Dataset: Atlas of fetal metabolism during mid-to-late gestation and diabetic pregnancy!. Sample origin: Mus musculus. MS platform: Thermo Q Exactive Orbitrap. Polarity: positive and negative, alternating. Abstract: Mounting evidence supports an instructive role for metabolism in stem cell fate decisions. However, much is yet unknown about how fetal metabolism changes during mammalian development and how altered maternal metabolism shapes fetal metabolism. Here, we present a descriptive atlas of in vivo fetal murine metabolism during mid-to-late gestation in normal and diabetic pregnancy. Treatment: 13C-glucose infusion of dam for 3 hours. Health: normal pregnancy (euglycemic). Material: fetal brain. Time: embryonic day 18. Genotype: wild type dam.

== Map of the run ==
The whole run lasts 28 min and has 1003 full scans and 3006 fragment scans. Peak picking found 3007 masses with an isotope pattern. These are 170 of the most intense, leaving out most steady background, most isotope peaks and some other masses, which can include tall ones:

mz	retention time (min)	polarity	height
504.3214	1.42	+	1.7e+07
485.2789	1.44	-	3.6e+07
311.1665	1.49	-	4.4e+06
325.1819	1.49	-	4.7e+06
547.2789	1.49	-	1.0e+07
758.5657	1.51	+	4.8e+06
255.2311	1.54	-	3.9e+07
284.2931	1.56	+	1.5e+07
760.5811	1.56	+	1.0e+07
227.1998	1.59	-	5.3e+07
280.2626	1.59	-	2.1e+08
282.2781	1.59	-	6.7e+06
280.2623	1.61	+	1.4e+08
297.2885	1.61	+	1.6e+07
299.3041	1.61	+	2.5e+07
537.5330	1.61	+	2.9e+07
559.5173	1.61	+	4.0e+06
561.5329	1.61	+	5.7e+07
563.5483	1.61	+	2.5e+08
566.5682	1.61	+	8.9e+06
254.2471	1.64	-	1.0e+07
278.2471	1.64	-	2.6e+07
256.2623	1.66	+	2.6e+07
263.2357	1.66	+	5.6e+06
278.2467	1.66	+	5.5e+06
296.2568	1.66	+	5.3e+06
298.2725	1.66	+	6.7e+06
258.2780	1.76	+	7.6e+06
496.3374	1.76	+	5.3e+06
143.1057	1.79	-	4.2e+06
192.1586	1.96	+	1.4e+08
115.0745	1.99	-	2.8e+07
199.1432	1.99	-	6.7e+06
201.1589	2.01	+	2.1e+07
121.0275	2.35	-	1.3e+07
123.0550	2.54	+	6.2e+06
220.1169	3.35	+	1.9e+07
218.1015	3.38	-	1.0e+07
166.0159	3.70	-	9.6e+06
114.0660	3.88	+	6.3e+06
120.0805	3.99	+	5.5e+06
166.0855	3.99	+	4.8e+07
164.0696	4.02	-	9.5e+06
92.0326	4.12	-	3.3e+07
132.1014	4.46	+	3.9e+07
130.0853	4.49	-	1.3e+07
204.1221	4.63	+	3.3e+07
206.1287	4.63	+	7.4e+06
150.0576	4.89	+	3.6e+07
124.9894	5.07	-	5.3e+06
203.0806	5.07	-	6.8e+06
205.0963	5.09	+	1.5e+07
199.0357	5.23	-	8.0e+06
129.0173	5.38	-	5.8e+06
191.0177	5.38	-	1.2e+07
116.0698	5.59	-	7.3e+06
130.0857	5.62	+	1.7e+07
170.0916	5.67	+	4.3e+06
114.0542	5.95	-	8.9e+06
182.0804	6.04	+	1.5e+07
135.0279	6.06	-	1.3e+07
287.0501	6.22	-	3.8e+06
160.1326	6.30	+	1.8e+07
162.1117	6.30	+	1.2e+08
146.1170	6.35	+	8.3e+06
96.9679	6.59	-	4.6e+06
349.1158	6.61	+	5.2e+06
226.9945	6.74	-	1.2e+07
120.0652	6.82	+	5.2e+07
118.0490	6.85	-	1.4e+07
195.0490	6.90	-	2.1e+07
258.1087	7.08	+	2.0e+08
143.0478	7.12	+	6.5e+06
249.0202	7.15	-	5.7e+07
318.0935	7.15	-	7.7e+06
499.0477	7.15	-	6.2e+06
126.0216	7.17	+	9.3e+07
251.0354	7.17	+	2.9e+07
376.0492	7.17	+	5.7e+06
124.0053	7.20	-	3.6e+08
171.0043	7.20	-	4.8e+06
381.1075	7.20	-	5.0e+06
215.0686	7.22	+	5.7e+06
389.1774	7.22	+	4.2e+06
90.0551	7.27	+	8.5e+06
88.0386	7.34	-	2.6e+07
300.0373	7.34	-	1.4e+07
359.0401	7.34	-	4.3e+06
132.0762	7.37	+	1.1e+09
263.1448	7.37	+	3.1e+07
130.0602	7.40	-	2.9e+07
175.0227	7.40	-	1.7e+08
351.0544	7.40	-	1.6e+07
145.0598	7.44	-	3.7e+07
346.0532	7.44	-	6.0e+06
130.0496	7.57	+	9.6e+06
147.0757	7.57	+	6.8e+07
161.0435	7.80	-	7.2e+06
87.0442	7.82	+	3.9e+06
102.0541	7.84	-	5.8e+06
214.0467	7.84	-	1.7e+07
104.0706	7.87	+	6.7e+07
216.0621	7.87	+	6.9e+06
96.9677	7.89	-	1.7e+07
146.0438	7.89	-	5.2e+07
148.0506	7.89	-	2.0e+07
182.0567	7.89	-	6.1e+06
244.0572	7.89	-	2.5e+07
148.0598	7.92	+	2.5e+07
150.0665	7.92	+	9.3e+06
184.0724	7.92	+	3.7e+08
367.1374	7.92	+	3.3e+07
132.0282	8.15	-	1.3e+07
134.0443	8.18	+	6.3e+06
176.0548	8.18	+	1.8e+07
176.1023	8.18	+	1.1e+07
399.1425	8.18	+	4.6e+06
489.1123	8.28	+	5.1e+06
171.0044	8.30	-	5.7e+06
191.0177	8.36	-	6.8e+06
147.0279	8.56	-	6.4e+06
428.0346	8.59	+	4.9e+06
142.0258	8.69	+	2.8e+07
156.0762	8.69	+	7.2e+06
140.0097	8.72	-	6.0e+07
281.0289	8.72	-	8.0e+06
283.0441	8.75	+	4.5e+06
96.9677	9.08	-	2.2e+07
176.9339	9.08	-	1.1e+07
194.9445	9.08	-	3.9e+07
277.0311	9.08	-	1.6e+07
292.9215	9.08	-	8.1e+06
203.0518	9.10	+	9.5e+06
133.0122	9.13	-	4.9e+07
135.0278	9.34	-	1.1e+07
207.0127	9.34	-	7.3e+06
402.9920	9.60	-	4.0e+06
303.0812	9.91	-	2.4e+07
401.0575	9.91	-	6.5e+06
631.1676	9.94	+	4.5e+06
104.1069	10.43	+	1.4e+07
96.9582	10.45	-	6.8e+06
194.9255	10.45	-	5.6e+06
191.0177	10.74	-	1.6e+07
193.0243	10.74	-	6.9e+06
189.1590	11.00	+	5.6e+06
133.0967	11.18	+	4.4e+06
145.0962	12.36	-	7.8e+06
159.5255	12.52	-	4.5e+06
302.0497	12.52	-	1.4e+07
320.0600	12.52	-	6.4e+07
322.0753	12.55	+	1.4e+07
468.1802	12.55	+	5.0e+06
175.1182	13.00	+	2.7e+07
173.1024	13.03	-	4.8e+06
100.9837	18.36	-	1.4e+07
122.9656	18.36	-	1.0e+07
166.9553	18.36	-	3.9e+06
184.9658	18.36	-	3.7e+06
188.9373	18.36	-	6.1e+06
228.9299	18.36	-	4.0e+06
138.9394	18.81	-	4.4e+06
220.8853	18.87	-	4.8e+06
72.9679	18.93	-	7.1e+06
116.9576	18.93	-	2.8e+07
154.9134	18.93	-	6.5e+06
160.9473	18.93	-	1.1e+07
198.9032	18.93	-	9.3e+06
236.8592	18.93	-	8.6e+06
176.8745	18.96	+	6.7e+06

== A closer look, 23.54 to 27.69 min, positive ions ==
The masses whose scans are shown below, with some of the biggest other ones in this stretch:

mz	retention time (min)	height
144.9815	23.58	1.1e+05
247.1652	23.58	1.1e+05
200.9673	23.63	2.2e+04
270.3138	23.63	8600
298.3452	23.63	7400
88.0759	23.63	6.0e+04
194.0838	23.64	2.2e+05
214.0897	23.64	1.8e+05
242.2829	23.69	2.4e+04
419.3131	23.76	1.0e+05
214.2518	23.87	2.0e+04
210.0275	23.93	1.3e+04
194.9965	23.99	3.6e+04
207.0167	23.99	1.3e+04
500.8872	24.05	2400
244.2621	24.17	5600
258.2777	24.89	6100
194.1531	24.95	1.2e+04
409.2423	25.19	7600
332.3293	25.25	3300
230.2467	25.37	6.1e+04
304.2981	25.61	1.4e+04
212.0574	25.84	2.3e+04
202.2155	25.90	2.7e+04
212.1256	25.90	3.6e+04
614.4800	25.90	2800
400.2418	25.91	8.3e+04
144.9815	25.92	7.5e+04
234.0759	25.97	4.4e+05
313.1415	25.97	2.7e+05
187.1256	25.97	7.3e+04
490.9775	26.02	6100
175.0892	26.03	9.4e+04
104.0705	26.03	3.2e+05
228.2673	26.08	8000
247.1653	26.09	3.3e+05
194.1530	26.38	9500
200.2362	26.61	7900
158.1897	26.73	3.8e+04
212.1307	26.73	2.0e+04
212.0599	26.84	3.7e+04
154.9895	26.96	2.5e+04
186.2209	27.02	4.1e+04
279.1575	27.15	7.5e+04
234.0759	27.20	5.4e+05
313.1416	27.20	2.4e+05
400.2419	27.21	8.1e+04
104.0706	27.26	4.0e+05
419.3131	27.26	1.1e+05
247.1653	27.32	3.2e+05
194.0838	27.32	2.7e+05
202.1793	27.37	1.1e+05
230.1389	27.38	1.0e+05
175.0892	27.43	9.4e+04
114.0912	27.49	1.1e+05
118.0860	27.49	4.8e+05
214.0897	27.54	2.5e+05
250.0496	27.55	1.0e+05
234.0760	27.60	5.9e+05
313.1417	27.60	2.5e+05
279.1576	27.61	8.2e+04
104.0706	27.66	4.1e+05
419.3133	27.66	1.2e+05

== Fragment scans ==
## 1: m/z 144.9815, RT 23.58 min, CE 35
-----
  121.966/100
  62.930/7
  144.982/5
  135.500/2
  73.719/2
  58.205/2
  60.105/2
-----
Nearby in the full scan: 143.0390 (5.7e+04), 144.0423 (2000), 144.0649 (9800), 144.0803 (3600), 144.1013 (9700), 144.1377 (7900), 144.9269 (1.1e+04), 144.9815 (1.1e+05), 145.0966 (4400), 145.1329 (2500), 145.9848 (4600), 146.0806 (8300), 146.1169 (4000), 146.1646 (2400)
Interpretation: Likely inorganic or metal-containing ion. This scan alone may not settle the call.

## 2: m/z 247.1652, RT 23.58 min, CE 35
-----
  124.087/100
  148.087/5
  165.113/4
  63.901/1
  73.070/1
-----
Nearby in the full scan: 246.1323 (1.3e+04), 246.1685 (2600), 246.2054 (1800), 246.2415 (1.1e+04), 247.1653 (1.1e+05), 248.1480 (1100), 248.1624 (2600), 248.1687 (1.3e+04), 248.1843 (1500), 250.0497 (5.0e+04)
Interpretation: Best ion formula, uncertain: C12H19N6+.
Peak assignments:
- m/z 148.087 C8H10N3+ (loss of C4H9N3)
- m/z 124.087 C6H10N3+ (loss of C6H9N3)

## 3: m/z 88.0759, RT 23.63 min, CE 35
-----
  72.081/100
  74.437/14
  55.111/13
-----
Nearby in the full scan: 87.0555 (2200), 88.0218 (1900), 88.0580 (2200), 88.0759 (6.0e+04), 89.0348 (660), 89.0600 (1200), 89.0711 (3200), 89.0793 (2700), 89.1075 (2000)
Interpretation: The ion is C4H10NO+. This scan alone may not settle the call.

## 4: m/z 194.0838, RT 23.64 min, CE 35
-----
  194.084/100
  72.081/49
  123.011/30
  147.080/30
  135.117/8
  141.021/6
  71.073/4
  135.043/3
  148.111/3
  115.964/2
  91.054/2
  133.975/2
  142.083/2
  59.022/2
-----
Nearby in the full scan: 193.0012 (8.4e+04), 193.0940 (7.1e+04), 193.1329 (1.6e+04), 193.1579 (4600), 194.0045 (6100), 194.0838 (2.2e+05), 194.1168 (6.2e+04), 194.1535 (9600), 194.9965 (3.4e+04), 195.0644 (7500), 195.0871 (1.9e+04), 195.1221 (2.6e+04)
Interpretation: Ion C7H16NO3S+, likely [M+H-H2O]+ of C7H17NO4S; structure open. This scan alone may not settle the call.
Possible structures for C7H17NO4S [M+H-H2O]+ (probability):
- 3-[2-hydroxypropyl(methyl)amino]propane-1-sulfonic acid, CC(O)CN(C)CCCS(=O)(=O)O, p=0.32
- not listed, p=0.68
Peak assignments:
- m/z 194.084 C7H16NO3S+ precursor
- m/z 123.011 C3H7O3S+ (loss of C4H9N)
- m/z 91.054 C7H7+
- m/z 72.081 C4H10N+ (loss of C3H6O3S)

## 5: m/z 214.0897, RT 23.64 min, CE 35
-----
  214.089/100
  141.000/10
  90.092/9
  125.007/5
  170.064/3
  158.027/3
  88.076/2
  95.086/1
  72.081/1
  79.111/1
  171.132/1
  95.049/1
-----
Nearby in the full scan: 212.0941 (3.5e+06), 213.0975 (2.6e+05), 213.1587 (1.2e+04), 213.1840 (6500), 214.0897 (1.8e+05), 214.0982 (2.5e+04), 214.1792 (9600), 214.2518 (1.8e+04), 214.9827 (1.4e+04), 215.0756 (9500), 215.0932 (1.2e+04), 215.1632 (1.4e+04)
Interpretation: Best ion formula, uncertain: C7H18NO4S+. What was isolated is the M+2 isotope of that ion.

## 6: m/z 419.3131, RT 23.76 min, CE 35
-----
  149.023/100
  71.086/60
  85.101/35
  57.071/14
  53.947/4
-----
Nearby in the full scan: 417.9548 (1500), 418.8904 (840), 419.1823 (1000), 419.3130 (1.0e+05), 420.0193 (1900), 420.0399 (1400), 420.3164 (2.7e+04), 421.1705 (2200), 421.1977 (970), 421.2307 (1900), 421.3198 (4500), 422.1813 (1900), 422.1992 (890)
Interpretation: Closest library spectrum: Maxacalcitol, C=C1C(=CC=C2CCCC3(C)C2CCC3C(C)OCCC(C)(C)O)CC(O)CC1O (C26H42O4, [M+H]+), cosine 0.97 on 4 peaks; too weak to name it. Formula candidates: C26H43O4+, score 0.90. Assuming C26H43O4+: assigned product ions: 149.023 C8H5O3+, 85.101 C6H13+, 71.086 C5H11+, 57.071 C4H9+.

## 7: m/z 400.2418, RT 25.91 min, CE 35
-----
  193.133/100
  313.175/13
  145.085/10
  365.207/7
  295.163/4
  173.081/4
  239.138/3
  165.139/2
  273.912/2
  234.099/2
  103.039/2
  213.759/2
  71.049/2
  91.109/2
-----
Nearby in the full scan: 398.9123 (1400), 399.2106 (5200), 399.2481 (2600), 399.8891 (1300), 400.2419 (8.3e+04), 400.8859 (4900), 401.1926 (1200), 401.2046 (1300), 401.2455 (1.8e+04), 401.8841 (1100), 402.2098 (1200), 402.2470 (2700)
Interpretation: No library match. Formula candidates: C19H34N3O6+, score 0.72. The first would be C19H33N3O6 as [M+H]+. Assuming C19H34N3O6+: fragment formulas: 365.207 C19H29N2O5+, 313.175 C15H25N2O5+, 193.133 C11H17N2O+, 145.085 C7H13O3+.

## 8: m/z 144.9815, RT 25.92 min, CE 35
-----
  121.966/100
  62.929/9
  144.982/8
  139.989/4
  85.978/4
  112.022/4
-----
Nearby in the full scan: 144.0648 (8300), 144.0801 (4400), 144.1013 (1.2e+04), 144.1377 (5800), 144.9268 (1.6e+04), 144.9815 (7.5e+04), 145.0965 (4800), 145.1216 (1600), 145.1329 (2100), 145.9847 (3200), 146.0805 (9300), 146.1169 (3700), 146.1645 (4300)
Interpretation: Likely inorganic or metal-containing ion.

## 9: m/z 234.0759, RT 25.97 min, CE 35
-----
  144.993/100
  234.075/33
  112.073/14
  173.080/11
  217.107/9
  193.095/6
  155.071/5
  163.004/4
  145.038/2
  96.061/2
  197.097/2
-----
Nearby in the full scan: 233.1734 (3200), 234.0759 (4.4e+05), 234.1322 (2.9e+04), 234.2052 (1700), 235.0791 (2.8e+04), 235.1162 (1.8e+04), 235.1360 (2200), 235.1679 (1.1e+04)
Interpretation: Tentatively C[N+](C)(CCO)CCCS(=O)(=O)[O-] (C7H17NO4S, [M+Na]+).
Possible structures for C7H17NO4S [M+Na]+ (probability):
- C[N+](C)(CCO)CCCS(=O)(=O)[O-], p=0.59
- not listed, p=0.41
Peak assignments:
- m/z 234.075 C7H17NNaO4S+ precursor
- m/z 144.993 C3H6NaO3S+ (loss of C4H11NO)
- m/z 112.073 C4H11NNaO+ (loss of C3H6O3S)

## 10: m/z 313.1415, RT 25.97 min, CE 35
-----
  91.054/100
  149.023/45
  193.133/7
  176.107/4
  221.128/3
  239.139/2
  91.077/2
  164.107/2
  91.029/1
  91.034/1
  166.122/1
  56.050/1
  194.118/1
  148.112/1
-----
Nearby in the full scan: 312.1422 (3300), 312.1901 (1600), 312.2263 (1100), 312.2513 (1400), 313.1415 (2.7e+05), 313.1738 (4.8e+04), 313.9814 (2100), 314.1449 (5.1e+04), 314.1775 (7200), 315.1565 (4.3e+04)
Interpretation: [M+H]+ of C19H20O4; probably Benzyl butyl phthalate, CCCCOC(=O)c1ccccc1C(=O)OCc1ccccc1 or a near isomer.
Peak assignments:
- m/z 149.023 C8H5O3+ (loss of C11H16O)
- m/z 91.054 C7H7+

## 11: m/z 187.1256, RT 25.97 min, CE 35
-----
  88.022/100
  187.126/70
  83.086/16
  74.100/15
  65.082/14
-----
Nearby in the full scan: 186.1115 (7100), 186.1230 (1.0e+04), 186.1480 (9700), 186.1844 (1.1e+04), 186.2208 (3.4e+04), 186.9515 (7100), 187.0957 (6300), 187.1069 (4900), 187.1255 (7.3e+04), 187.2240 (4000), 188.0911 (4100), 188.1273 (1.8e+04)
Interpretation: Best ion formula, uncertain: C9H19N2S+.
Peak assignments:
- m/z 187.126 C9H19N2S+ precursor
- m/z 88.022 C3H6NS+ (loss of C6H13N)
- m/z 83.086 C6H11+ (loss of C3H8N2S)

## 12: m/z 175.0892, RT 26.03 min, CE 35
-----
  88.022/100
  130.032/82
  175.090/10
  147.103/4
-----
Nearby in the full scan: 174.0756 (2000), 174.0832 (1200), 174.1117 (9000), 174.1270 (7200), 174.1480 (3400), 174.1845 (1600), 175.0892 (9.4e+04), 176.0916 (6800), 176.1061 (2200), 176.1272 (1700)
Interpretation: Ion C7H15N2OS+, likely [M+H]+ of C7H14N2OS; structure open.
Possible structures for C7H14N2OS [M+H]+ (probability):
- N,N-dimethylmorpholine-4-carbothioamide, CN(C)C(=S)N1CCOCC1, p=0.12
- not listed, p=0.88
Peak assignments:
- m/z 175.090 C7H15N2OS+ precursor
- m/z 130.032 C5H8NOS+ (loss of C2H7N)
- m/z 88.022 C3H6NS+ (loss of C4H9NO)

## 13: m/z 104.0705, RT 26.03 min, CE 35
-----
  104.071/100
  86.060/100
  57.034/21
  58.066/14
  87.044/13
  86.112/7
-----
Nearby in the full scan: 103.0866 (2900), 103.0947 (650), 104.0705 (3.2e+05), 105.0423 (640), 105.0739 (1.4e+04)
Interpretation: Tentatively 3-aminoisobutanoic acid, CC(CN)C(=O)O (C4H9NO2, [M+H]+).
Possible structures for C4H9NO2 [M+H]+ (probability):
- 3-aminoisobutanoic acid, CC(CN)C(=O)O, p=0.62
- not listed, p=0.38
Peak assignments:
- m/z 104.071 C4H10NO2+ precursor
- m/z 87.044 C4H7O2+ (loss of NH3)
- m/z 86.060 C4H8NO+ (loss of H2O)
- m/z 58.066 C3H8N+ (loss of CH2O2)
- m/z 57.034 C3H5O+ (loss of CH5NO)

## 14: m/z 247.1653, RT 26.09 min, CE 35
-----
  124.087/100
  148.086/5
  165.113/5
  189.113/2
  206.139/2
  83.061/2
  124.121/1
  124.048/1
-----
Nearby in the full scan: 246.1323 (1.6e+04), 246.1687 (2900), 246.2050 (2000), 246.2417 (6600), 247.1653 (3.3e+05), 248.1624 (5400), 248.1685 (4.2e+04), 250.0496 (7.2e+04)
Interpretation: Best ion formula, uncertain: C12H19N6+.
Peak assignments:
- m/z 165.113 C8H13N4+ (loss of C4H6N2)
- m/z 148.086 C8H10N3+ (loss of C4H9N3)
- m/z 124.087 C6H10N3+ (loss of C6H9N3)

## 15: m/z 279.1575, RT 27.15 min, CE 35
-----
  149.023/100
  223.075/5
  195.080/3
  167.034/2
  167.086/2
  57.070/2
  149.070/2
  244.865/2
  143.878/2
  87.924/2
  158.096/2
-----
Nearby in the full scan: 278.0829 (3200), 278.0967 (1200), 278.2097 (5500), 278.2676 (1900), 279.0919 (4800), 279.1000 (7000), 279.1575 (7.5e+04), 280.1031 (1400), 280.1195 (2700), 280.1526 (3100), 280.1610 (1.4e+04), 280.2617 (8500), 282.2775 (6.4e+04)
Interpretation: Tentatively MEHP, CCCCC(CC)COC(=O)c1ccccc1C(=O)O (C16H22O4, [M+H]+). Likely class: Benzene and substituted derivatives.
Possible structures for C16H22O4 [M+H]+ (probability):
- MEHP, CCCCC(CC)COC(=O)c1ccccc1C(=O)O, p=0.64
- Octyl hydrogen phthalate, CCCCCCCCOC(=O)c1ccccc1C(=O)O, p=0.04
- not listed, p=0.32
Peak assignments:
- m/z 149.023 C8H5O3+ (loss of C8H18O)

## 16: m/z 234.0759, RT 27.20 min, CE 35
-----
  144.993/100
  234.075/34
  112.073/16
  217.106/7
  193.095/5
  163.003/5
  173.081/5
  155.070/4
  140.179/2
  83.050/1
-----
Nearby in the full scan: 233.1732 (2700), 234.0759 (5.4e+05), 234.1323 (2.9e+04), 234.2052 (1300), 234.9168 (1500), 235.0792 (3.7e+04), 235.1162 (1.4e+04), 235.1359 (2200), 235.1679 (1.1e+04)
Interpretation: Tentatively C[N+](C)(CCO)CCCS(=O)(=O)[O-] (C7H17NO4S, [M+Na]+). Likely class: Organic sulfonic acids and derivatives.
Possible structures for C7H17NO4S [M+Na]+ (probability):
- C[N+](C)(CCO)CCCS(=O)(=O)[O-], p=0.58
- not listed, p=0.42
Peak assignments:
- m/z 234.075 C7H17NNaO4S+ precursor
- m/z 163.003 C3H8NaO4S+ (loss of C4H9N)
- m/z 144.993 C3H6NaO3S+ (loss of C4H11NO)
- m/z 112.073 C4H11NNaO+ (loss of C3H6O3S)

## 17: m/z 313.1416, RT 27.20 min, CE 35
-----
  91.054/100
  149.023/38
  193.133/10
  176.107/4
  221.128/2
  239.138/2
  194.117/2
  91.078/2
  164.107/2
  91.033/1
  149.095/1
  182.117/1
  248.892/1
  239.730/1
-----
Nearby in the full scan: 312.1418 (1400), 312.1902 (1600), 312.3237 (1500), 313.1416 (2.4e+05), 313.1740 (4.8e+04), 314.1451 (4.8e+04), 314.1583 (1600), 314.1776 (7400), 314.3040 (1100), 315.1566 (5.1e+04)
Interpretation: [M+H]+ of C19H20O4; probably Benzyl butyl phthalate, CCCCOC(=O)c1ccccc1C(=O)OCc1ccccc1 or a near isomer. Likely class: Benzene and substituted derivatives.
Peak assignments:
- m/z 149.023 C8H5O3+ (loss of C11H16O)
- m/z 91.054 C7H7+

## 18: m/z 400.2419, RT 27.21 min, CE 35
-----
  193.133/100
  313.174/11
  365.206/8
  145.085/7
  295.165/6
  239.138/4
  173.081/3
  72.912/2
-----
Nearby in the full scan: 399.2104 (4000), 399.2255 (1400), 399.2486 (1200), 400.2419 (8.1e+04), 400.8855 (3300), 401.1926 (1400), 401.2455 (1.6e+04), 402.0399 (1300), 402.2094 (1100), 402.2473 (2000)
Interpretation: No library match. Formula candidates: C19H34N3O6+, score 0.76. The first would be C19H33N3O6 as [M+H]+. Assuming C19H34N3O6+: fragment formulas: 365.206 C19H29N2O5+, 313.174 C15H25N2O5+, 295.165 C15H23N2O4+, 239.138 C12H19N2O3+, 193.133 C11H17N2O+, 145.085 C7H13O3+.

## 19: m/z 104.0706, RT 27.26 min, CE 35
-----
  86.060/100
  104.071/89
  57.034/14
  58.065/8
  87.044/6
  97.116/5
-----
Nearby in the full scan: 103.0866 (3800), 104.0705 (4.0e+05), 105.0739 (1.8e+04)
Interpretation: Tentatively 3-aminoisobutanoic acid, CC(CN)C(=O)O (C4H9NO2, [M+H]+).
Possible structures for C4H9NO2 [M+H]+ (probability):
- 3-aminoisobutanoic acid, CC(CN)C(=O)O, p=0.62
- not listed, p=0.38
Peak assignments:
- m/z 104.071 C4H10NO2+ precursor
- m/z 87.044 C4H7O2+ (loss of NH3)
- m/z 86.060 C4H8NO+ (loss of H2O)
- m/z 58.065 C3H8N+ (loss of CH2O2)
- m/z 57.034 C3H5O+ (loss of CH5NO)

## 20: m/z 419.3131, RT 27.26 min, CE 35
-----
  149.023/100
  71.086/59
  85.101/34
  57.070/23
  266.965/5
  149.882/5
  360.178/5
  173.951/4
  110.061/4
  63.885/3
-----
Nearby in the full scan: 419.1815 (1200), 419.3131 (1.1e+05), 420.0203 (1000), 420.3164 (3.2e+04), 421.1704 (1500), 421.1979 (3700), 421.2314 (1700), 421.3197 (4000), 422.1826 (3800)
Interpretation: Ion C26H43O4+, likely [M+H]+ of C26H42O4; structure open.
Peak assignments:
- m/z 149.023 C8H5O3+
- m/z 85.101 C6H13+
- m/z 71.086 C5H11+
- m/z 57.070 C4H9+

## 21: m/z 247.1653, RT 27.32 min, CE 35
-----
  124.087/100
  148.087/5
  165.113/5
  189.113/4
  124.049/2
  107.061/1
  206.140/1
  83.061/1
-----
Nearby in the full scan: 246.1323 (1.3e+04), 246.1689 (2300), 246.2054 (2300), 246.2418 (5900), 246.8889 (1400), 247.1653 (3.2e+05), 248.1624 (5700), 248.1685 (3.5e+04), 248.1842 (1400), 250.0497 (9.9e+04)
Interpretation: Best ion formula, uncertain: C12H19N6+.
Peak assignments:
- m/z 165.113 C8H13N4+ (loss of C4H6N2)
- m/z 148.087 C8H10N3+ (loss of C4H9N3)
- m/z 124.087 C6H10N3+ (loss of C6H9N3)

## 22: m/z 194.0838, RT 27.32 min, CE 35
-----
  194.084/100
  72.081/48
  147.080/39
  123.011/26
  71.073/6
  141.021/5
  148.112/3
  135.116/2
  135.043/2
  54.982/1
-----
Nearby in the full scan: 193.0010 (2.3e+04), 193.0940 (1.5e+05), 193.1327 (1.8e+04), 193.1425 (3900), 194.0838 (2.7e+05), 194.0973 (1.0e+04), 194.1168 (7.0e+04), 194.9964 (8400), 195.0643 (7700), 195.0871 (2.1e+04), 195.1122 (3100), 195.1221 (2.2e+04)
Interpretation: Ion C7H16NO3S+, likely [M+H-H2O]+ of C7H17NO4S; structure open. This scan alone may not settle the call.
Possible structures for C7H17NO4S [M+H-H2O]+ (probability):
- 3-[2-hydroxypropyl(methyl)amino]propane-1-sulfonic acid, CC(O)CN(C)CCCS(=O)(=O)O, p=0.32
- not listed, p=0.68
Peak assignments:
- m/z 194.084 C7H16NO3S+ precursor
- m/z 123.011 C3H7O3S+ (loss of C4H9N)
- m/z 72.081 C4H10N+ (loss of C3H6O3S)

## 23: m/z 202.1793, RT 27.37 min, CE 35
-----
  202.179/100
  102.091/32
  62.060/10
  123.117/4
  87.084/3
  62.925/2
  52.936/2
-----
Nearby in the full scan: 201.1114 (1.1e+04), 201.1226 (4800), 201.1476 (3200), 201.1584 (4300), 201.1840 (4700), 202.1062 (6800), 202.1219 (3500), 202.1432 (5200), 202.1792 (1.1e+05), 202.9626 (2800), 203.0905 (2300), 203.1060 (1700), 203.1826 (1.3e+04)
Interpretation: [M+H]+ of C11H23NO2, probably 4-Hydroxy-1-(2-hydroxyethyl)-2,2,6,6-tetramethylpiperidine, CC1(C)CC(O)CC(C)(C)N1CCO. Likely class: Piperidines.
Possible structures for C11H23NO2 [M+H]+ (probability):
- 4-Hydroxy-1-(2-hydroxyethyl)-2,2,6,6-tetramethylpiperidine, CC1(C)CC(O)CC(C)(C)N1CCO, p=0.77
- 1-(2-hydroxyethyl)-2,2,5,6-tetramethylpiperidin-4-ol, CC1C(O)CC(C)(C)N(CCO)C1C, p=0.04
- 1-(2-hydroxyethyl)-2,2,5,5-tetramethylpiperidin-4-ol, CC1(C)CN(CCO)C(C)(C)CC1O, p=0.04
- not listed, p=0.15
Peak assignments:
- m/z 202.179 C11H24NO2+ precursor
- m/z 123.117 C9H15+
- m/z 102.091 C5H12NO+ (loss of C6H12O)
- m/z 62.060 C2H8NO+ (loss of C9H16O)

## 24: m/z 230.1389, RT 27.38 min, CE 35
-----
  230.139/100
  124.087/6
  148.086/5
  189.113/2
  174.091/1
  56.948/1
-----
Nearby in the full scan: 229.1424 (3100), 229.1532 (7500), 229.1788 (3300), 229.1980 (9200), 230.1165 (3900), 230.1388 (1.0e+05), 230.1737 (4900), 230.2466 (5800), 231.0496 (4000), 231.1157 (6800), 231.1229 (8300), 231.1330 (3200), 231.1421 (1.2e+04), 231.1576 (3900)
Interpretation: The ion is C12H16N5+. This scan alone may not settle the call.
Peak assignments:
- m/z 230.139 C12H16N5+ precursor
- m/z 189.113 C10H13N4+ (loss of C2H3N)
- m/z 148.086 C8H10N3+ (loss of C4H6N2)
- m/z 124.087 C6H10N3+ (loss of C6H6N2)

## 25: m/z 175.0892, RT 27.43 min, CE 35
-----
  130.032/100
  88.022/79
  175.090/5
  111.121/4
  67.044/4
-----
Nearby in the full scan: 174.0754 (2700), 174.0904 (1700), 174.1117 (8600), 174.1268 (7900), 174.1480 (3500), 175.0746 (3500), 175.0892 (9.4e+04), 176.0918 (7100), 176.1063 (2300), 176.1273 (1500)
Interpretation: Ion C7H15N2OS+, likely [M+H]+ of C7H14N2OS; structure open.
Peak assignments:
- m/z 175.090 C7H15N2OS+ precursor
- m/z 130.032 C5H8NOS+ (loss of C2H7N)
- m/z 88.022 C3H6NS+ (loss of C4H9NO)

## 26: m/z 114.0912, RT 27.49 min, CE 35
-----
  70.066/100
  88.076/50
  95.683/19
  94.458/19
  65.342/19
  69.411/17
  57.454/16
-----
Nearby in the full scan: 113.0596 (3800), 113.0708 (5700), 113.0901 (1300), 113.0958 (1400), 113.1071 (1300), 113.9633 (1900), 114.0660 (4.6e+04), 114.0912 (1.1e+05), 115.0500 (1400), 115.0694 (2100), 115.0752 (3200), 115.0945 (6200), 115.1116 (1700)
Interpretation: Ion C6H12NO+, likely [M+H]+ of C6H11NO; structure open.
Possible structures for C6H13NO2 [M+H-H2O]+ (probability):
- 4-(2-Hydroxyethyl)morpholine, OCCN1CCOCC1, p=0.16
- not listed, p=0.84
Peak assignments:
- m/z 88.076 C4H10NO+ (loss of C2H2)
- m/z 70.066 C4H8N+ (loss of C2H4O)

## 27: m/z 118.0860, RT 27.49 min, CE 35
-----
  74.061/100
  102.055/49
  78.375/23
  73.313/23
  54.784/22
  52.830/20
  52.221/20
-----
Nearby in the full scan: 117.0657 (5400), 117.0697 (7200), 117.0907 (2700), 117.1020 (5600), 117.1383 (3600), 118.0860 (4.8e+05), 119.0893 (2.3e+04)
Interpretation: The ion is C5H12NO2+.
Peak assignments:
- m/z 102.055 C4H8NO2+ (loss of CH4)
- m/z 74.061 C3H8NO+ (loss of C2H4O)

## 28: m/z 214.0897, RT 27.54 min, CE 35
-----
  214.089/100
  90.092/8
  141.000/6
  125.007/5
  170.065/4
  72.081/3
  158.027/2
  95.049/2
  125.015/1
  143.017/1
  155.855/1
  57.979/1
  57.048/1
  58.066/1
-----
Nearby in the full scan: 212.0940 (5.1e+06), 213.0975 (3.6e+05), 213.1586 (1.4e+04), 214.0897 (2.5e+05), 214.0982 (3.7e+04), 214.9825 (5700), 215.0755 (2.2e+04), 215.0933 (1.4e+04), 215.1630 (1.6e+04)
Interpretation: Best ion formula, uncertain: C7H18NO4S+. What was isolated is the M+2 isotope of that ion.

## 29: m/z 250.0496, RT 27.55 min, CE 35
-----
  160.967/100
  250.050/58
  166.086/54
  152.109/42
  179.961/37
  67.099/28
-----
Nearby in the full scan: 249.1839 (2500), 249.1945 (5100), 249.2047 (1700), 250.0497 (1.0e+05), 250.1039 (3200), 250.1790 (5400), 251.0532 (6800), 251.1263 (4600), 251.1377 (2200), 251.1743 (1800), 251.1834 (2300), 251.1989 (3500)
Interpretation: Best ion formula, uncertain: C7H17KNO4S+. This ion alone may not settle the call.

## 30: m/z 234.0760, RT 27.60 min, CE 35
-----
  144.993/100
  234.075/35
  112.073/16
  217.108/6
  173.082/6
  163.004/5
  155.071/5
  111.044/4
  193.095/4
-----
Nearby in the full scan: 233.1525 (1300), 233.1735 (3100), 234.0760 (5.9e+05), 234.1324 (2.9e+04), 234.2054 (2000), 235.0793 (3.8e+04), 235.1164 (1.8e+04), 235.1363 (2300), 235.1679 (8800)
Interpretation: Tentatively C[N+](C)(CCO)CCCS(=O)(=O)[O-] (C7H17NO4S, [M+Na]+). Likely class: Organic sulfonic acids and derivatives.
Possible structures for C7H17NO4S [M+Na]+ (probability):
- C[N+](C)(CCO)CCCS(=O)(=O)[O-], p=0.59
- not listed, p=0.41
Peak assignments:
- m/z 234.075 C7H17NNaO4S+ precursor
- m/z 163.004 C3H8NaO4S+ (loss of C4H9N)
- m/z 144.993 C3H6NaO3S+ (loss of C4H11NO)
- m/z 112.073 C4H11NNaO+ (loss of C3H6O3S)
- m/z 111.044 C6H7O2+

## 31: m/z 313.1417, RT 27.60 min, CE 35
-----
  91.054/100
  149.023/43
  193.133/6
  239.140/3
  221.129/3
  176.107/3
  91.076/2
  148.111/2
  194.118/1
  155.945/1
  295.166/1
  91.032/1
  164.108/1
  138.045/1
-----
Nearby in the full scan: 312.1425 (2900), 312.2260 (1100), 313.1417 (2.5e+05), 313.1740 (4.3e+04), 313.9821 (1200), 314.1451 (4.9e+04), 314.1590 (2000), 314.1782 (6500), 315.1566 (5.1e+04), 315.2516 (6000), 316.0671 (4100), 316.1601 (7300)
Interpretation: [M+H]+ of C19H20O4; probably Benzyl butyl phthalate, CCCCOC(=O)c1ccccc1C(=O)OCc1ccccc1 or a near isomer.
Peak assignments:
- m/z 149.023 C8H5O3+ (loss of C11H16O)
- m/z 91.054 C7H7+

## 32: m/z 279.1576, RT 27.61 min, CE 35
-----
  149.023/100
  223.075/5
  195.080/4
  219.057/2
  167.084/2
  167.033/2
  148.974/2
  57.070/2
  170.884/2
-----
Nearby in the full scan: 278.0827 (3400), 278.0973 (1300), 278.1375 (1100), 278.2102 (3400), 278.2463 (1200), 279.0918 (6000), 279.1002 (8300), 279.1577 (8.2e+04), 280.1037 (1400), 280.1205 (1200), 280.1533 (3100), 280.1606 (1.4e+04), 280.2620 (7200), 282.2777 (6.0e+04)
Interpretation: [M+H]+ of C16H22O4; a weak lead is Dibutyl phthalate, CCCCOC(=O)c1ccccc1C(=O)OCCCC or something close to it.
Peak assignments:
- m/z 149.023 C8H5O3+ (loss of C8H18O)

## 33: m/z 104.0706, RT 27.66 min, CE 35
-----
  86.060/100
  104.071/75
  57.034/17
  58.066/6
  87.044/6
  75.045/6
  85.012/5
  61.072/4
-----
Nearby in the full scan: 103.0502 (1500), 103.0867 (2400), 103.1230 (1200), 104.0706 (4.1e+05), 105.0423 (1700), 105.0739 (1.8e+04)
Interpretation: Tentatively 3-aminoisobutanoic acid, CC(CN)C(=O)O (C4H9NO2, [M+H]+).
Possible structures for C4H9NO2 [M+H]+ (probability):
- 3-aminoisobutanoic acid, CC(CN)C(=O)O, p=0.62
- not listed, p=0.38
Peak assignments:
- m/z 104.071 C4H10NO2+ precursor
- m/z 87.044 C4H7O2+ (loss of NH3)
- m/z 86.060 C4H8NO+ (loss of H2O)
- m/z 75.045 C3H7O2+ (loss of CH3N)
- m/z 58.066 C3H8N+ (loss of CH2O2)
- m/z 57.034 C3H5O+ (loss of CH5NO)

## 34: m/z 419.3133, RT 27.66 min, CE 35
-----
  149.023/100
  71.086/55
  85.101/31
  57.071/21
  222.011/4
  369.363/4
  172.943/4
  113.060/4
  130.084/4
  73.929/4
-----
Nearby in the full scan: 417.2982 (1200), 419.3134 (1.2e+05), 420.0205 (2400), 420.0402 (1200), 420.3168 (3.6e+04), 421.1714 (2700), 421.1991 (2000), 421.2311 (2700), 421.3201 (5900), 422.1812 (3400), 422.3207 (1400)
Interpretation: Ion C26H43O4+, likely [M+H]+ of C26H42O4; structure open.
Peak assignments:
- m/z 149.023 C8H5O3+
- m/z 113.060 C6H9O2+
- m/z 85.101 C6H13+
- m/z 71.086 C5H11+
- m/z 57.071 C4H9+

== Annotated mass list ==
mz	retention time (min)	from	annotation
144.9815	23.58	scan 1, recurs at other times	probably an inorganic or metal-containing ion (perhaps background, or a peak's tail)
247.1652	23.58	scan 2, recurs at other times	tentatively C12H19N6+ (perhaps background, or a peak's tail)
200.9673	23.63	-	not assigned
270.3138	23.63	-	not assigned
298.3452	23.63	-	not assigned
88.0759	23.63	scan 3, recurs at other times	probably C4H10NO+ (perhaps background, or a peak's tail)
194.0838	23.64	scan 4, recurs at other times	probably C7H17NO4S [M+H-H2O]+ (perhaps background, or a peak's tail)
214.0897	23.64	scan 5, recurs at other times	perhaps an isotope peak of C7H18NO4S+ (perhaps background, or a peak's tail)
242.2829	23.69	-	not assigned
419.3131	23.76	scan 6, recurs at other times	not assigned (perhaps background, or a peak's tail)
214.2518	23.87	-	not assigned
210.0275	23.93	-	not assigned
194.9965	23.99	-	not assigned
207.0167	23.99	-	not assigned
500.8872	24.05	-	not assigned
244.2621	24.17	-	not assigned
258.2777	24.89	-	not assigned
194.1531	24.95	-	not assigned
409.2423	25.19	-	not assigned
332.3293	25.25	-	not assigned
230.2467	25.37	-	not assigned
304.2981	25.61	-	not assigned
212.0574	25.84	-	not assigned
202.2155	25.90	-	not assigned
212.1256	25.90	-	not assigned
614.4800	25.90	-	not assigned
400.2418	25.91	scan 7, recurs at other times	not assigned (perhaps background, or a peak's tail)
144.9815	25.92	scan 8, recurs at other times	probably an inorganic or metal-containing ion (perhaps background, or a peak's tail)
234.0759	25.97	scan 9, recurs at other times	tentatively C[N+](C)(CCO)CCCS(=O)(=O)[O-], C7H17NO4S [M+Na]+, usually a lab contaminant (perhaps background, or a peak's tail)
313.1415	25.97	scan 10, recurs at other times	likely Benzyl butyl phthalate or an isomer, C19H20O4 [M+H]+, usually a lab contaminant (perhaps background, or a peak's tail)
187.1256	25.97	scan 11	tentatively C9H19N2S+
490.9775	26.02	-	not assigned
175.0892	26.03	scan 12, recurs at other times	probably C7H14N2OS [M+H]+ (perhaps background, or a peak's tail)
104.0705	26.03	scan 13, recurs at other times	tentatively 3-aminoisobutanoic acid, C4H9NO2 [M+H]+ (perhaps background, or a peak's tail)
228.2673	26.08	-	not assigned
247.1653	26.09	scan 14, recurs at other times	tentatively C12H19N6+ (perhaps background, or a peak's tail)
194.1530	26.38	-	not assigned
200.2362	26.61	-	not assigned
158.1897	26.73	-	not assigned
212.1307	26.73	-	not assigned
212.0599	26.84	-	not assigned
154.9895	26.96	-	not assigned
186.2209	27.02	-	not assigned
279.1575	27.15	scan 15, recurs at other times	tentatively MEHP, C16H22O4 [M+H]+, usually a lab contaminant (perhaps background, or a peak's tail)
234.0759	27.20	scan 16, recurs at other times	tentatively C[N+](C)(CCO)CCCS(=O)(=O)[O-], C7H17NO4S [M+Na]+, usually a lab contaminant (perhaps background, or a peak's tail)
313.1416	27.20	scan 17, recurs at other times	likely Benzyl butyl phthalate or an isomer, C19H20O4 [M+H]+, usually a lab contaminant (perhaps background, or a peak's tail)
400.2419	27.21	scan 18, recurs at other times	not assigned (perhaps background, or a peak's tail)
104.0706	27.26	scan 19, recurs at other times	tentatively 3-aminoisobutanoic acid, C4H9NO2 [M+H]+ (perhaps background, or a peak's tail)
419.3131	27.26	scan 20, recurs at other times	probably C26H42O4 [M+H]+ (perhaps background, or a peak's tail)
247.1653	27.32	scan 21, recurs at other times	tentatively C12H19N6+ (perhaps background, or a peak's tail)
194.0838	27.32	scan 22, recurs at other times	probably C7H17NO4S [M+H-H2O]+ (perhaps background, or a peak's tail)
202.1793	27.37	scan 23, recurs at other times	likely 4-Hydroxy-1-(2-hydroxyethyl)-2,2,6,6-tetramethylpiperidine, C11H23NO2 [M+H]+, usually a lab contaminant (perhaps background, or a peak's tail)
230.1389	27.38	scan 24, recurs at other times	probably C12H16N5+ (perhaps background, or a peak's tail)
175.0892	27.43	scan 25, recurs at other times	probably C7H14N2OS [M+H]+ (perhaps background, or a peak's tail)
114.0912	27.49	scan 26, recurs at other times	probably C6H11NO [M+H]+ (perhaps background, or a peak's tail)
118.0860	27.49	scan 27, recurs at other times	C5H12NO2+ (perhaps background, or a peak's tail)
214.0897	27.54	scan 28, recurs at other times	perhaps an isotope peak of C7H18NO4S+ (perhaps background, or a peak's tail)
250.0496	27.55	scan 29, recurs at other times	tentatively C7H17KNO4S+ (perhaps background, or a peak's tail)
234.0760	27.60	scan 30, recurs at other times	tentatively C[N+](C)(CCO)CCCS(=O)(=O)[O-], C7H17NO4S [M+Na]+, usually a lab contaminant (perhaps background, or a peak's tail)
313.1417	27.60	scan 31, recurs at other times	likely Benzyl butyl phthalate or an isomer, C19H20O4 [M+H]+, usually a lab contaminant (perhaps background, or a peak's tail)
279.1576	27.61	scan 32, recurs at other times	tentatively Dibutyl phthalate or an isomer, C16H22O4 [M+H]+, usually a lab contaminant (perhaps background, or a peak's tail)
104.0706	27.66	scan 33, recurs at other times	tentatively 3-aminoisobutanoic acid, C4H9NO2 [M+H]+ (perhaps background, or a peak's tail)
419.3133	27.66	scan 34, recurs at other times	probably C26H42O4 [M+H]+ (perhaps background, or a peak's tail)